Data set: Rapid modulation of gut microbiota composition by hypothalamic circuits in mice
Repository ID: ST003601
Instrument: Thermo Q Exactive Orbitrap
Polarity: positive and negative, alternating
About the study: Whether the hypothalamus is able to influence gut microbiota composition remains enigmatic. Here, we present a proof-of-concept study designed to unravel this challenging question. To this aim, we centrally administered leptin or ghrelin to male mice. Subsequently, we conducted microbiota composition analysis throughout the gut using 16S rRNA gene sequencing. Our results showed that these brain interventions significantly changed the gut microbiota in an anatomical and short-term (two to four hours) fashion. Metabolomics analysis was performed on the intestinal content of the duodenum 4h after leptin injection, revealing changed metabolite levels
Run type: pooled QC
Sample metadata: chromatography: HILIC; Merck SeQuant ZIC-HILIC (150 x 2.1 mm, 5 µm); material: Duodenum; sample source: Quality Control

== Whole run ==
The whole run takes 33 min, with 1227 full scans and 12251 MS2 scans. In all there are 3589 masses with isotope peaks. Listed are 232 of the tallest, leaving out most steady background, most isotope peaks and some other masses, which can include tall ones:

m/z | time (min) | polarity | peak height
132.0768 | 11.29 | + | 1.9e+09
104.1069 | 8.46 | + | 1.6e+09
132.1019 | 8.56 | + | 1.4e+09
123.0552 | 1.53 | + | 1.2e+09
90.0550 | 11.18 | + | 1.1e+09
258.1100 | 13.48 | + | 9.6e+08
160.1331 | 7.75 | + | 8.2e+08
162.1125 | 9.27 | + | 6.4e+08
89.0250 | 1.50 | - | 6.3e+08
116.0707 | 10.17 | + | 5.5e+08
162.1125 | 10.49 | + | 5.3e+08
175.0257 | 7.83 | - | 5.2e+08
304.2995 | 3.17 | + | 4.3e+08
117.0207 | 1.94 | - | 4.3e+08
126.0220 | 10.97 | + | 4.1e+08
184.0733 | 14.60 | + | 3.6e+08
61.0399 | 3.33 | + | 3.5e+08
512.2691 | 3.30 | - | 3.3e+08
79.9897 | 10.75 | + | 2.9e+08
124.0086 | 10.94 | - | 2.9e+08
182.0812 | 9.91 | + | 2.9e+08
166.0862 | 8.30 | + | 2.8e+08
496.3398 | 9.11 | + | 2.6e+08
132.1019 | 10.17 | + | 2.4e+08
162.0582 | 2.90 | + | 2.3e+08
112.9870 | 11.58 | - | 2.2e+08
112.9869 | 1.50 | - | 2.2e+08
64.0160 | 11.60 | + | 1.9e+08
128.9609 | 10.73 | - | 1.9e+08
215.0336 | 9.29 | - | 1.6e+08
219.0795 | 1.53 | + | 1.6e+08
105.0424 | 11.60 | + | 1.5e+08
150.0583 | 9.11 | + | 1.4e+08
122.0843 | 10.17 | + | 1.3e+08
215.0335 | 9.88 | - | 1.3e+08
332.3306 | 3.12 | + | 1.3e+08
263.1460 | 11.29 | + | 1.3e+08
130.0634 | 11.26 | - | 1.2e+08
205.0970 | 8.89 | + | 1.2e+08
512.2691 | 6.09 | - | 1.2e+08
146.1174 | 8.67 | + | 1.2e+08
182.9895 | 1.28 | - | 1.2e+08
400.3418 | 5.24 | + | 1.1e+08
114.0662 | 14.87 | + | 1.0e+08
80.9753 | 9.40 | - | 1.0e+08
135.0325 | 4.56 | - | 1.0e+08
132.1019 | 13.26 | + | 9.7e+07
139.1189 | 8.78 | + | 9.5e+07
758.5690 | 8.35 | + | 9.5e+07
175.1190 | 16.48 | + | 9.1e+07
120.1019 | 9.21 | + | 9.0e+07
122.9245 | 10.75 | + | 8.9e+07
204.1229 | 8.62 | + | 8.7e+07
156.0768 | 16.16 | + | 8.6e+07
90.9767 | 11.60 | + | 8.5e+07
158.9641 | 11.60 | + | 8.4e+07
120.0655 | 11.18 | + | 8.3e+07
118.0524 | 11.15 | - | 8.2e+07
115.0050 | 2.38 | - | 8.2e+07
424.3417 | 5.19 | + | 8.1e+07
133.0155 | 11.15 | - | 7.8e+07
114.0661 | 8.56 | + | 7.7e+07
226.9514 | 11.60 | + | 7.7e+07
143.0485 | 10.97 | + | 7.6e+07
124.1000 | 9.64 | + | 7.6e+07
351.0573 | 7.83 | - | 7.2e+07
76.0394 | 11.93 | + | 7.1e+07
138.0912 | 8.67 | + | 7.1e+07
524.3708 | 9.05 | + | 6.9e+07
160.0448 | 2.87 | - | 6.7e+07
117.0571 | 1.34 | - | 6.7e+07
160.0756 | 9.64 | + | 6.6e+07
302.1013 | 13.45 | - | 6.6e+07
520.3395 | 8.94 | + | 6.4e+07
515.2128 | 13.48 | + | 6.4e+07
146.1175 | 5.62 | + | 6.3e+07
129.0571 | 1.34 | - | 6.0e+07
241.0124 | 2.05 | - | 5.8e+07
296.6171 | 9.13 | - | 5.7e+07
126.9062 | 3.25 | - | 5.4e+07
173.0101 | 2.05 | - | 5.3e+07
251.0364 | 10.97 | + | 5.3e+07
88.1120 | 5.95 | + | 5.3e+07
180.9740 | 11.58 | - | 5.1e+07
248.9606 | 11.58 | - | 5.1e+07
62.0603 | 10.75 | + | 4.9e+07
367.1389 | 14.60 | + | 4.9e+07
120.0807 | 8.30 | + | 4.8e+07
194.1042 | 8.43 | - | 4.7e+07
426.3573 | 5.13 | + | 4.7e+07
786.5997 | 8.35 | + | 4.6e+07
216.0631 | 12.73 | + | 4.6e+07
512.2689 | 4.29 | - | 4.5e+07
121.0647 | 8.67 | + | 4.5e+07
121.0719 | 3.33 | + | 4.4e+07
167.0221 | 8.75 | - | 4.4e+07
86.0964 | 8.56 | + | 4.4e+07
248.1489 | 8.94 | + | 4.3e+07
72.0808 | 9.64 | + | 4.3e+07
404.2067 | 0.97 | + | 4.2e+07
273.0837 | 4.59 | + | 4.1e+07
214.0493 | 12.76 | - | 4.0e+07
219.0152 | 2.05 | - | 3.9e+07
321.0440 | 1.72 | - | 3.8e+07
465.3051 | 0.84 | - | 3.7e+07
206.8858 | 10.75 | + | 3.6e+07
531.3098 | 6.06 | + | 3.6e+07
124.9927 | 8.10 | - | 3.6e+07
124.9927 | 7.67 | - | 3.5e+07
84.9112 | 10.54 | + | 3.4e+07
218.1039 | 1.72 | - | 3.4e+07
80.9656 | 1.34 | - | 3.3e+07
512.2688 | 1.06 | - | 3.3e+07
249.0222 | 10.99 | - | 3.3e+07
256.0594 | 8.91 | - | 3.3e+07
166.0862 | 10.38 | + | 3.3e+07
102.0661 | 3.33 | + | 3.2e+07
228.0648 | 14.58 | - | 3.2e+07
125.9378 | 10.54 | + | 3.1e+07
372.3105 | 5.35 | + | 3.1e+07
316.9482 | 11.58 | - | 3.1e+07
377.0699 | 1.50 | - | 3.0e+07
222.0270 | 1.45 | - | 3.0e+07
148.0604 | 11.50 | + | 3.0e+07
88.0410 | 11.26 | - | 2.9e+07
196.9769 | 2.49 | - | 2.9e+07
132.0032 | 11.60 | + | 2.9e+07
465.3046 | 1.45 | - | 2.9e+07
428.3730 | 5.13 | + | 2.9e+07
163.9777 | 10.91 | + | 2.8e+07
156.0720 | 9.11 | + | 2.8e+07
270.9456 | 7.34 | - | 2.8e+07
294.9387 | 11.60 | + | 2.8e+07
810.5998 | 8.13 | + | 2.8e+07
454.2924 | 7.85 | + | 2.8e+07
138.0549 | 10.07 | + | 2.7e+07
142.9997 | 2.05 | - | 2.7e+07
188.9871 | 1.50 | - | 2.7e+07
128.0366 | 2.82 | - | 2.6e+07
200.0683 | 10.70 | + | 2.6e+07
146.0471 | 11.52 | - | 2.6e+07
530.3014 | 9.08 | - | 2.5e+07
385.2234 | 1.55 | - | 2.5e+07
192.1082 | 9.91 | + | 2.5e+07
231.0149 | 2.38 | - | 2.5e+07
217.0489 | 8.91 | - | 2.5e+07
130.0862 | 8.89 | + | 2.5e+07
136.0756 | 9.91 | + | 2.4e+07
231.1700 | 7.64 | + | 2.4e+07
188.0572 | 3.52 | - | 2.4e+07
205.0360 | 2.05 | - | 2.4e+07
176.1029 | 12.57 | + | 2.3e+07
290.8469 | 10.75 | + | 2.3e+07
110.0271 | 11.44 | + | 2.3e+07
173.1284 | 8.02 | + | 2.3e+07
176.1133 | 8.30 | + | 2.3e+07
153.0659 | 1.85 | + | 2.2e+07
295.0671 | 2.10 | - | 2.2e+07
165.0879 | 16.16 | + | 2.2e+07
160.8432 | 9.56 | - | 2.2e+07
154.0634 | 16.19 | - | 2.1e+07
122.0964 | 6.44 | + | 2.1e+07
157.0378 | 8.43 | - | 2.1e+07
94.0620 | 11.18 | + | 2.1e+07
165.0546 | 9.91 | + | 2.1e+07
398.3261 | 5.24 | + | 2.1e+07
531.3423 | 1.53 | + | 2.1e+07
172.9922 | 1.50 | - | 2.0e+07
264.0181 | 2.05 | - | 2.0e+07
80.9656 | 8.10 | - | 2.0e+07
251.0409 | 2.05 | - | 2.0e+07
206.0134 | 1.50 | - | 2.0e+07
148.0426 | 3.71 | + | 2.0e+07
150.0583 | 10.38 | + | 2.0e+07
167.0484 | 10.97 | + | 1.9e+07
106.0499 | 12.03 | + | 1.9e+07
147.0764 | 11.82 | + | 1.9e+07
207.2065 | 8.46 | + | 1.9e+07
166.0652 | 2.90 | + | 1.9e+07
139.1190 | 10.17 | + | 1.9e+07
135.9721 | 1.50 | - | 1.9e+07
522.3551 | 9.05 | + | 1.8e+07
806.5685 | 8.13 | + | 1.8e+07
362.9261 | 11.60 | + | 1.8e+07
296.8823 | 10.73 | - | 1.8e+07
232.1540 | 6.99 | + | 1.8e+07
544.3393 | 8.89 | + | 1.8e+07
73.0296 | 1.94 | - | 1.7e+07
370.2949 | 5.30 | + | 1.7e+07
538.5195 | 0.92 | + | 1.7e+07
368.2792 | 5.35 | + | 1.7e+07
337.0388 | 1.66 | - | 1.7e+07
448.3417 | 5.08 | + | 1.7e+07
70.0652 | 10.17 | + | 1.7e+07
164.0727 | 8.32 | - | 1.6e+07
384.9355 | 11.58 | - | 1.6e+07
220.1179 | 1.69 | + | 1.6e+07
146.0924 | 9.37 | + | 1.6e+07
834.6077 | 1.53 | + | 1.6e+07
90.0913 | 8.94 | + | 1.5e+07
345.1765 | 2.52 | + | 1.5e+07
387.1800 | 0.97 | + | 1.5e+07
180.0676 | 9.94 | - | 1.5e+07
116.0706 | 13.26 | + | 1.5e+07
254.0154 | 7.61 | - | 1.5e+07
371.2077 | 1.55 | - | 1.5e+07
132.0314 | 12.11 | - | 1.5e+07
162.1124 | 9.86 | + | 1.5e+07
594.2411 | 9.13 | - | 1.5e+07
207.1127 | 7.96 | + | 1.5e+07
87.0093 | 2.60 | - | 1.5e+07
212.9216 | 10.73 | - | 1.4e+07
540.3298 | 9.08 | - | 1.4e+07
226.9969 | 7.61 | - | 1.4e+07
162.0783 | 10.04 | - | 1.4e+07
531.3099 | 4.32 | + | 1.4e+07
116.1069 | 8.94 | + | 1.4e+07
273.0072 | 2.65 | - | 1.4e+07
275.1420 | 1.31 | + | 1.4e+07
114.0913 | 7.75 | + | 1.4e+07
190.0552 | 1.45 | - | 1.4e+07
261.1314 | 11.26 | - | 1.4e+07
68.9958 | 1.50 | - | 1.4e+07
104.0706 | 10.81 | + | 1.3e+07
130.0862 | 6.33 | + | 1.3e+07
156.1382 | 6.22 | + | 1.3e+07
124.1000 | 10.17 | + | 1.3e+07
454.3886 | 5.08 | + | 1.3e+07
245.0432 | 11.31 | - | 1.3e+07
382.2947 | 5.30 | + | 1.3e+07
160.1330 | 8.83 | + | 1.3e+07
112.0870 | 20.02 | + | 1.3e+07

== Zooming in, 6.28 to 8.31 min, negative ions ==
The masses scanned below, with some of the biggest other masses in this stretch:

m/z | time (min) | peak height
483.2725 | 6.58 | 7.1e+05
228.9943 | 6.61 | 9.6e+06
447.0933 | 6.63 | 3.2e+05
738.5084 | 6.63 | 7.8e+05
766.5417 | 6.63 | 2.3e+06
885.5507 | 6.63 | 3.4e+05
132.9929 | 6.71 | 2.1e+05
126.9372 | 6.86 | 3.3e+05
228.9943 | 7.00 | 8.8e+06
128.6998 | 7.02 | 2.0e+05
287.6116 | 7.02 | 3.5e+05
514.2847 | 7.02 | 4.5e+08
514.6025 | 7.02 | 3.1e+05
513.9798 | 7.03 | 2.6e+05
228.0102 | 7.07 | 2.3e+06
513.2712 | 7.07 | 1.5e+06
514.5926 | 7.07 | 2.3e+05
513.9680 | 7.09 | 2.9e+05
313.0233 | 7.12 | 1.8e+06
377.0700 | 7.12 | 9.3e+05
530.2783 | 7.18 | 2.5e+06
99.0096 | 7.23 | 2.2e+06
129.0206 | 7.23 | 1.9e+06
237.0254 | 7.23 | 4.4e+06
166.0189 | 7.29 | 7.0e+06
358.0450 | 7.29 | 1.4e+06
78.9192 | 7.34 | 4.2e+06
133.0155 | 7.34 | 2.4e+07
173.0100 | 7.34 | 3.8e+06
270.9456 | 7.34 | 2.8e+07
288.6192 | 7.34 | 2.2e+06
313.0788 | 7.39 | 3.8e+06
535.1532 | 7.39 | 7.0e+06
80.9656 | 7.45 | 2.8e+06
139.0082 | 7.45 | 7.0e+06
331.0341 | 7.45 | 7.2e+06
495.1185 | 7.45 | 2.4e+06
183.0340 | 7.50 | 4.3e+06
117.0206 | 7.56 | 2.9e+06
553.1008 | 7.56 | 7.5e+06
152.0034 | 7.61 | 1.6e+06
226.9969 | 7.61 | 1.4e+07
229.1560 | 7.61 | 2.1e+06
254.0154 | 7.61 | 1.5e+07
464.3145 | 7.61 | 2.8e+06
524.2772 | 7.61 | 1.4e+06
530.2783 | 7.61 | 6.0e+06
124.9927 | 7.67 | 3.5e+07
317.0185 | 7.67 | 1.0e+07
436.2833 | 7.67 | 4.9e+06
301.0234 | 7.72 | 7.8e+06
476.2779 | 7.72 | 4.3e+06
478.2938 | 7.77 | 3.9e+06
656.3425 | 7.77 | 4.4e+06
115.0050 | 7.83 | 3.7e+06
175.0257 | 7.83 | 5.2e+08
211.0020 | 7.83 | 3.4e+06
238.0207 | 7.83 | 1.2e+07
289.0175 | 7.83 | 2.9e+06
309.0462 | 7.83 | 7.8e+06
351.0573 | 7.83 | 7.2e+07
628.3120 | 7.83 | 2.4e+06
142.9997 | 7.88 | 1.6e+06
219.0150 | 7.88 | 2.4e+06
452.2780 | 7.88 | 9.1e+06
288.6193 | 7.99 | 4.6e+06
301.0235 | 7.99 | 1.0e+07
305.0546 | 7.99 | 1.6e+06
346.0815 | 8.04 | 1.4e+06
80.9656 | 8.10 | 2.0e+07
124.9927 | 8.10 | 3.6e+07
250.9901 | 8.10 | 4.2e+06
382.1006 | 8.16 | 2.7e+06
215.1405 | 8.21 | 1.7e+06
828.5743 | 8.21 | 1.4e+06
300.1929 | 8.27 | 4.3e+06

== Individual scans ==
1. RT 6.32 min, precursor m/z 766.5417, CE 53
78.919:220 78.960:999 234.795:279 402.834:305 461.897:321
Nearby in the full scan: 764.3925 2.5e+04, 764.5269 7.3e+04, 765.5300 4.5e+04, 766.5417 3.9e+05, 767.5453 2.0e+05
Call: Best ion formula, uncertain: C43H77NO8P-. This scan alone may not settle the call. Some main peaks are unassigned, so the spectrum may be mixed.

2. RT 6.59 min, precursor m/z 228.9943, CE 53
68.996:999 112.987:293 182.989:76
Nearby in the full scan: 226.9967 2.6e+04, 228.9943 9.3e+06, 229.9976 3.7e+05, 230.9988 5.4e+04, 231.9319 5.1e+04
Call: Best ion formula, uncertain: C4H3F6O4-.
Peak formulas, by exact mass: 68.996 = CF3-; 182.989 = C3HF6O2- (loss of CH2O2)

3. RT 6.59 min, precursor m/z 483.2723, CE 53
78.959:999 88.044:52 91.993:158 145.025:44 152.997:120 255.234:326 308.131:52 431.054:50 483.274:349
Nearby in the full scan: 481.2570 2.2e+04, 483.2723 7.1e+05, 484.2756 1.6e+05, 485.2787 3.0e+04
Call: Tentatively the lipid LPG 16:0 (C22H45O9P, [M-H]-).
Peak formulas, by exact mass: 78.959 = O3P-; 255.234 = C16H31O2-; 483.274 = C22H44O9P- (precursor)

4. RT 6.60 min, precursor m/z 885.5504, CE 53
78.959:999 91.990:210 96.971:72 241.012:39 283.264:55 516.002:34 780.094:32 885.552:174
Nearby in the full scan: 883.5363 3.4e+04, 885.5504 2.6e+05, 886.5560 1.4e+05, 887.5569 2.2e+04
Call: Probably PI 38:4, C47H83O13P, as [M-H]-.
Peak formulas, by exact mass: 78.959 = O3P-; 96.971 = H2O4P-; 283.264 = C18H35O2-; 885.552 = C47H82O13P- (precursor)

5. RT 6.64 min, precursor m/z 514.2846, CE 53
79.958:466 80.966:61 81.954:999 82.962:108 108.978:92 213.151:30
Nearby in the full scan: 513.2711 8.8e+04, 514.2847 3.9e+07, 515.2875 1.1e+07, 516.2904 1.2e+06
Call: Best ion formula, uncertain: C26H44NO7S-. Some main peaks are unassigned, so the spectrum may be mixed.

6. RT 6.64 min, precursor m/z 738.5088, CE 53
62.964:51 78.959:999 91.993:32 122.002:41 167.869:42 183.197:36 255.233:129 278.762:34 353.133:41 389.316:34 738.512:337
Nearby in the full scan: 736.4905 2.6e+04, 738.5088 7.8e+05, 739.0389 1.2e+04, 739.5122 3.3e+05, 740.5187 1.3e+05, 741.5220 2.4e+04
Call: Best ion formula, uncertain: C41H73NO8P-. This scan alone may not settle the call.
Peak formulas, by exact mass: 78.959 = O3P-; 122.002 = C2H5NO3P-; 255.233 = C16H31O2-; 738.512 = C41H73NO8P- (precursor)

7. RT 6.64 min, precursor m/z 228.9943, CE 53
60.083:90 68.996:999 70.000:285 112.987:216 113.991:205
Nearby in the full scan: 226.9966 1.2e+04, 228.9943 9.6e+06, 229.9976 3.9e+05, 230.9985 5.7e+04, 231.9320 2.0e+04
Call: Ion formula C4H3F6O4-; adduct and structure open. Class: Organooxygen compounds. This scan alone may not settle the call.
Peak formulas, by exact mass: 68.996 = CF3-

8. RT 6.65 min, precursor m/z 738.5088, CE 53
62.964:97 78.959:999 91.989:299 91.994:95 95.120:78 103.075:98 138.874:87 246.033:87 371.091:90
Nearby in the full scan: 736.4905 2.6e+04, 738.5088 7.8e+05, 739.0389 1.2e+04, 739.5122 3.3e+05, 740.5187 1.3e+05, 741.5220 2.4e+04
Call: Best ion formula, uncertain: C41H73NO8P-. This scan alone may not settle the call.
Peak formulas, by exact mass: 78.959 = O3P-; 246.033 = C12H9NO3P-; 371.091 = C16H20O8P-

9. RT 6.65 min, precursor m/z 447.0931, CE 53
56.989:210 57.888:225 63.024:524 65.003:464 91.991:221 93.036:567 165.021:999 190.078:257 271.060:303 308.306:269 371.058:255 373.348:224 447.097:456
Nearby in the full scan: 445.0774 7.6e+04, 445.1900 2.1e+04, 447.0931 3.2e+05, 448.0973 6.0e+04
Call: Best ion formula, uncertain: C21H19O11-.

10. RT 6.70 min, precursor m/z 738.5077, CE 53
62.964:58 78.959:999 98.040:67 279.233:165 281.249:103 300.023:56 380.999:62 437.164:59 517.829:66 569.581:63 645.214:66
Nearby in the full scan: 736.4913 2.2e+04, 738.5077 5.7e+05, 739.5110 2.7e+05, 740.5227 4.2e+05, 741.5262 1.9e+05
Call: Best ion formula, uncertain: C41H73NO8P-. This scan alone may not settle the call.
Peak formulas, by exact mass: 78.959 = O3P-; 279.233 = C18H31O2-; 281.249 = C18H33O2-

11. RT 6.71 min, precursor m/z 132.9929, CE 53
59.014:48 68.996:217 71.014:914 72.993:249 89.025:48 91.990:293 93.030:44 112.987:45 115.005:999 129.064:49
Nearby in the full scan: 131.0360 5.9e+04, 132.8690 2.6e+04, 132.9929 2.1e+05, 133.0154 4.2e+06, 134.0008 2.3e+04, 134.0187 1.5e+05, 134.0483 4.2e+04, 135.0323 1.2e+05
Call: Small ions: 71.014 C3H3O2-. Formula: undetermined. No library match. The spectrum may be mixed.

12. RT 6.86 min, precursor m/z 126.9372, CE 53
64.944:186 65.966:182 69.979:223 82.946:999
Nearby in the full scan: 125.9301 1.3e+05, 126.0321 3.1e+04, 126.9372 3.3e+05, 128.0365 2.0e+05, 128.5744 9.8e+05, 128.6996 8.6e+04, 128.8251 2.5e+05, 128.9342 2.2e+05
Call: Reads as inorganic or metal-containing ion.

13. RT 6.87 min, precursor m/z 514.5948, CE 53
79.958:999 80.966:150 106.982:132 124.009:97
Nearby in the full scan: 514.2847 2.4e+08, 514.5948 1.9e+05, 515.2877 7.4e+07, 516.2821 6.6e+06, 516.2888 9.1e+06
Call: Reads as inorganic or metal-containing ion. The spectrum may be mixed.

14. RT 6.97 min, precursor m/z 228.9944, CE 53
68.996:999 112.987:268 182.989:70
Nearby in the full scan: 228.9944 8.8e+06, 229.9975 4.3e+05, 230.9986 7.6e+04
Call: Best ion formula, uncertain: C4H3F6O4-.
Peak formulas, by exact mass: 68.996 = CF3-; 182.989 = C3HF6O2- (loss of CH2O2)

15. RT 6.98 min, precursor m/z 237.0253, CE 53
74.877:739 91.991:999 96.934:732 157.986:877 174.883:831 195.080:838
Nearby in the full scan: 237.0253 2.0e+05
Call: Reads as inorganic or metal-containing ion.

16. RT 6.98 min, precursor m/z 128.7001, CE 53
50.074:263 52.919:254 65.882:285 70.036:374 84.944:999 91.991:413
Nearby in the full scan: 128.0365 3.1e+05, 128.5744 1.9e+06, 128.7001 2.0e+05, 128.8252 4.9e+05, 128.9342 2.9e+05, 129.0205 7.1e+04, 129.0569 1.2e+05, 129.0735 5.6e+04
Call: Reads as inorganic or metal-containing ion. This scan alone may not settle the call. The spectrum may be mixed.

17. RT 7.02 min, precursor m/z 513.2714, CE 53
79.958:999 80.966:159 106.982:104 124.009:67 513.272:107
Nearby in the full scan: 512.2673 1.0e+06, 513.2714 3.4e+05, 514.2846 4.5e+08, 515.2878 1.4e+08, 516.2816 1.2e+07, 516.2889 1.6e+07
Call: Best ion formula, uncertain: C26H42NO7S-. The selected precursor is its M+1 isotope peak.

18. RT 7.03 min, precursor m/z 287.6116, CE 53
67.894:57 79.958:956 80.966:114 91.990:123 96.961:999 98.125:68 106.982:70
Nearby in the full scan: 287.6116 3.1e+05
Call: Reads as inorganic or metal-containing ion.

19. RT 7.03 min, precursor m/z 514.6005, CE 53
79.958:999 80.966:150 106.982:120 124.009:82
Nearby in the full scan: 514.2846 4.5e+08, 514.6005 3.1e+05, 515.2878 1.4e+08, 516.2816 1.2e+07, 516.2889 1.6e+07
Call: Reads as inorganic or metal-containing ion. The spectrum may be mixed.

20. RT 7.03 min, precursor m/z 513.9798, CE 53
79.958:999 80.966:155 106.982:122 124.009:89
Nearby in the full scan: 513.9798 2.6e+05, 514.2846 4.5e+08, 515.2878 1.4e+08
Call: Reads as inorganic or metal-containing ion. The spectrum may be mixed.

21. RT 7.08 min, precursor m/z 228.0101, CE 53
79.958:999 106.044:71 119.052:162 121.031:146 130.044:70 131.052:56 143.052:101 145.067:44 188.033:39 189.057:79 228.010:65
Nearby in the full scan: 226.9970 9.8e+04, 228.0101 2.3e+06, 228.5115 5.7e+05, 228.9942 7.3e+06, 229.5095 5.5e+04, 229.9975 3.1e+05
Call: Formula candidates: C5H11NO5PS-, score 0.08. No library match.

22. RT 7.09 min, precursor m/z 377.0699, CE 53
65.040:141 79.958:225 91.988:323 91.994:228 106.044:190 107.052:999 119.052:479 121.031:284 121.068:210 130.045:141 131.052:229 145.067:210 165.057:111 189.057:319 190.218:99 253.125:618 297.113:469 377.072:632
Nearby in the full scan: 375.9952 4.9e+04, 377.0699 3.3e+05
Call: Likely formula C18H18O7S ([M-H]-, ion C18H17O7S-).

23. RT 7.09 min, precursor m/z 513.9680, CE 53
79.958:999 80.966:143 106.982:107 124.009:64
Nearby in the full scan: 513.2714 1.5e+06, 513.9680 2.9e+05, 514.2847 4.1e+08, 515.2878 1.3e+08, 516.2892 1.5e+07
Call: Reads as inorganic or metal-containing ion. The spectrum may be mixed.

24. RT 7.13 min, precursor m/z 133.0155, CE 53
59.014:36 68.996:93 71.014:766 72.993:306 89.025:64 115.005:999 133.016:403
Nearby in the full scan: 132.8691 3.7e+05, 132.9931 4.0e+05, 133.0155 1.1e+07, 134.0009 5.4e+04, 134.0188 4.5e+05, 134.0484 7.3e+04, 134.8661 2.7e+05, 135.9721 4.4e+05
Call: Best ion formula, uncertain: C5HN4O-. This scan alone may not settle the call.

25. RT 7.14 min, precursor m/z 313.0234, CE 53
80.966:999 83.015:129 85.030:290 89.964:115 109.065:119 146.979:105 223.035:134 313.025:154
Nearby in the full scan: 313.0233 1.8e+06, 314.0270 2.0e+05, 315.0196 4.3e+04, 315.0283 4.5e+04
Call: Formula candidates: C9H13O10S-, score 0.22. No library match.

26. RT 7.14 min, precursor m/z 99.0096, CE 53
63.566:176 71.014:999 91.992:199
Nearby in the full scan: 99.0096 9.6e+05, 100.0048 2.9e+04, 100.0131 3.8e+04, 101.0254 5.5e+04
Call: Best ion formula, uncertain: C4H3O3-.
Peak formulas, by exact mass: 71.014 = C3H3O2- (loss of CO)

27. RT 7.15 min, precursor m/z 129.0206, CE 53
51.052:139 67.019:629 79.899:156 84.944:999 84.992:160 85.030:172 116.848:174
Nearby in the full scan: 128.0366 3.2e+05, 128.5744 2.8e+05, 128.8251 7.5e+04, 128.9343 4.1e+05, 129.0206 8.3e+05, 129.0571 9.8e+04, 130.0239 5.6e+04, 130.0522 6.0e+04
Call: Best ion formula, uncertain: C5H5O4-. Some main peaks are unassigned, so the spectrum may be mixed. The spectrum may be mixed.

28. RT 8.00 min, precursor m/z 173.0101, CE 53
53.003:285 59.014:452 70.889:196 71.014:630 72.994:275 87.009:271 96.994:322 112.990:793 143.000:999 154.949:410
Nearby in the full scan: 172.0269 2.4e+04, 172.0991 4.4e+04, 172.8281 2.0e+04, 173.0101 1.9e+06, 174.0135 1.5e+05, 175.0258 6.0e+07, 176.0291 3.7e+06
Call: Ion formula C6H5O6-; adduct and structure open.
Peak formulas, by exact mass: 53.003 = C3HO-; 59.014 = C2H3O2-; 71.014 = C3H3O2-; 72.994 = C2HO3-; 87.009 = C3H3O3- (loss of C3H2O3); 143.000 = C5H3O5- (loss of CH2O)

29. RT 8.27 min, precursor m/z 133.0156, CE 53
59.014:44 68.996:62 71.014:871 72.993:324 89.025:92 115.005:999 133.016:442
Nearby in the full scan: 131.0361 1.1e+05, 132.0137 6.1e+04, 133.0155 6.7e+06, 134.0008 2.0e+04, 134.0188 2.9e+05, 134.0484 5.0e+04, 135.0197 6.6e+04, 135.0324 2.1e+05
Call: Best ion formula, uncertain: C5HN4O-. This scan alone may not settle the call.

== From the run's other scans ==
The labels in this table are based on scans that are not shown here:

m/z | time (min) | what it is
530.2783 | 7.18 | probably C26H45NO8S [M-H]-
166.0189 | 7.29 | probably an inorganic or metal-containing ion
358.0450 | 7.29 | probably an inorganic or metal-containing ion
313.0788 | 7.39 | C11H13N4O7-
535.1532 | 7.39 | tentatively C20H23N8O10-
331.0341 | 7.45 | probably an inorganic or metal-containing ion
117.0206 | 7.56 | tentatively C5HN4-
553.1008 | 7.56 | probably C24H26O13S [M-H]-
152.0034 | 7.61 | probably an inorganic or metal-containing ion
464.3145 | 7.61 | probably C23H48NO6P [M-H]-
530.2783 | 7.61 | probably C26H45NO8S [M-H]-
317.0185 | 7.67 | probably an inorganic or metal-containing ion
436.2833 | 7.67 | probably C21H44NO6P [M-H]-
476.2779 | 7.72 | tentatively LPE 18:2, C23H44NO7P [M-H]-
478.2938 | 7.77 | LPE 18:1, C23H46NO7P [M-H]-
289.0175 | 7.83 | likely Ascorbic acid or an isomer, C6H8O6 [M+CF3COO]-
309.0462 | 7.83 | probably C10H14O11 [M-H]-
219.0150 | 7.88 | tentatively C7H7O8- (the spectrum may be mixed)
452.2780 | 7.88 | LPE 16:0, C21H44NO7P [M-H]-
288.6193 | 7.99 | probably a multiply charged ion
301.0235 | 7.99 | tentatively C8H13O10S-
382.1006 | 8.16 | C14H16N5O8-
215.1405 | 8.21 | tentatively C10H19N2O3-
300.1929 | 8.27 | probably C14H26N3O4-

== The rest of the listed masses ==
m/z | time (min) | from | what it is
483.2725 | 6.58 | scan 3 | tentatively LPG 16:0, C22H45O9P [M-H]-
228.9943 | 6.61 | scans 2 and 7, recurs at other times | tentatively C4H3F6O4- (perhaps background, or a peak's tail)
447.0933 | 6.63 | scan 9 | tentatively C21H19O11-
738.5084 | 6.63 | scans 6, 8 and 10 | tentatively C41H73NO8P-
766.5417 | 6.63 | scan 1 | tentatively C43H77NO8P- (the spectrum may be mixed)
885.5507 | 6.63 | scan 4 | likely PI 38:4, C47H83O13P [M-H]-
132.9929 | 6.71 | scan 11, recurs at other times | unknown (perhaps background, or a peak's tail)
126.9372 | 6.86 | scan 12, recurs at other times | probably an inorganic or metal-containing ion (perhaps background, or a peak's tail)
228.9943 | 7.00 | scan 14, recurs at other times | tentatively C4H3F6O4- (perhaps background, or a peak's tail)
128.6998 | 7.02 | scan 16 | probably an inorganic or metal-containing ion
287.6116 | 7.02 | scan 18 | probably an inorganic or metal-containing ion
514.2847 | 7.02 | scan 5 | tentatively C26H44NO7S- (the spectrum may be mixed)
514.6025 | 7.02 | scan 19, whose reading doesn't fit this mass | unknown
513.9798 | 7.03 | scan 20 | probably an inorganic or metal-containing ion
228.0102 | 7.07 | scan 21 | unknown
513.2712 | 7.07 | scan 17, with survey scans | probably an isotope peak of 512.2680
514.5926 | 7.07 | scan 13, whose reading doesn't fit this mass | unknown
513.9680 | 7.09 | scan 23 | probably an inorganic or metal-containing ion
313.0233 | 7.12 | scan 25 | unknown
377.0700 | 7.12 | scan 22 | probably C18H18O7S [M-H]-
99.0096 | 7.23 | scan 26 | tentatively C4H3O3-
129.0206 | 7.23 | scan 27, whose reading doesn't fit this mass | unknown
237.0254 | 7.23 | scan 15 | probably an inorganic or metal-containing ion
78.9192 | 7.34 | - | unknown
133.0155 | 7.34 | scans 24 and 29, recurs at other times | tentatively C5HN4O- (perhaps background, or a peak's tail)
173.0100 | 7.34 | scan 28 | C6H5O6-
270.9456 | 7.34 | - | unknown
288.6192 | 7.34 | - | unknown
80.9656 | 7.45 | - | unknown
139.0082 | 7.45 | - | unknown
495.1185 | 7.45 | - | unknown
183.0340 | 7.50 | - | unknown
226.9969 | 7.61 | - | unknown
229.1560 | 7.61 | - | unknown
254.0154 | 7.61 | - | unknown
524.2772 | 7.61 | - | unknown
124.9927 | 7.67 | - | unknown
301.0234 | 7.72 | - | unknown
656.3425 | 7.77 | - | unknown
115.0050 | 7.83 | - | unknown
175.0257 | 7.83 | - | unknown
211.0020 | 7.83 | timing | probably [M+Cl]- of the molecule that gives 289.0175 (likely Ascorbic acid or an isomer)
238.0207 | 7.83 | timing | probably [M+NO3]- of the molecule that gives 289.0175 (likely Ascorbic acid or an isomer)
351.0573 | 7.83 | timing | probably [2M-H]- of the molecule that gives 289.0175 (likely Ascorbic acid or an isomer)
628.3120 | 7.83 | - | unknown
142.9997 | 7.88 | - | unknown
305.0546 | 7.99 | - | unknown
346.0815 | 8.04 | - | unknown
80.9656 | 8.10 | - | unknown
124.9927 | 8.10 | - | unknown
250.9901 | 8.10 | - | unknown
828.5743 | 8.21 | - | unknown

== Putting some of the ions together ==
- At 7.83 min, 4 masses probably come from one molecule, likely Ascorbic acid or an isomer (C6H8O6): 289.0175 [M+CF3COO]-, 211.0020 [M+Cl]-, 238.0207 [M+NO3]- and 351.0573 [2M-H]-.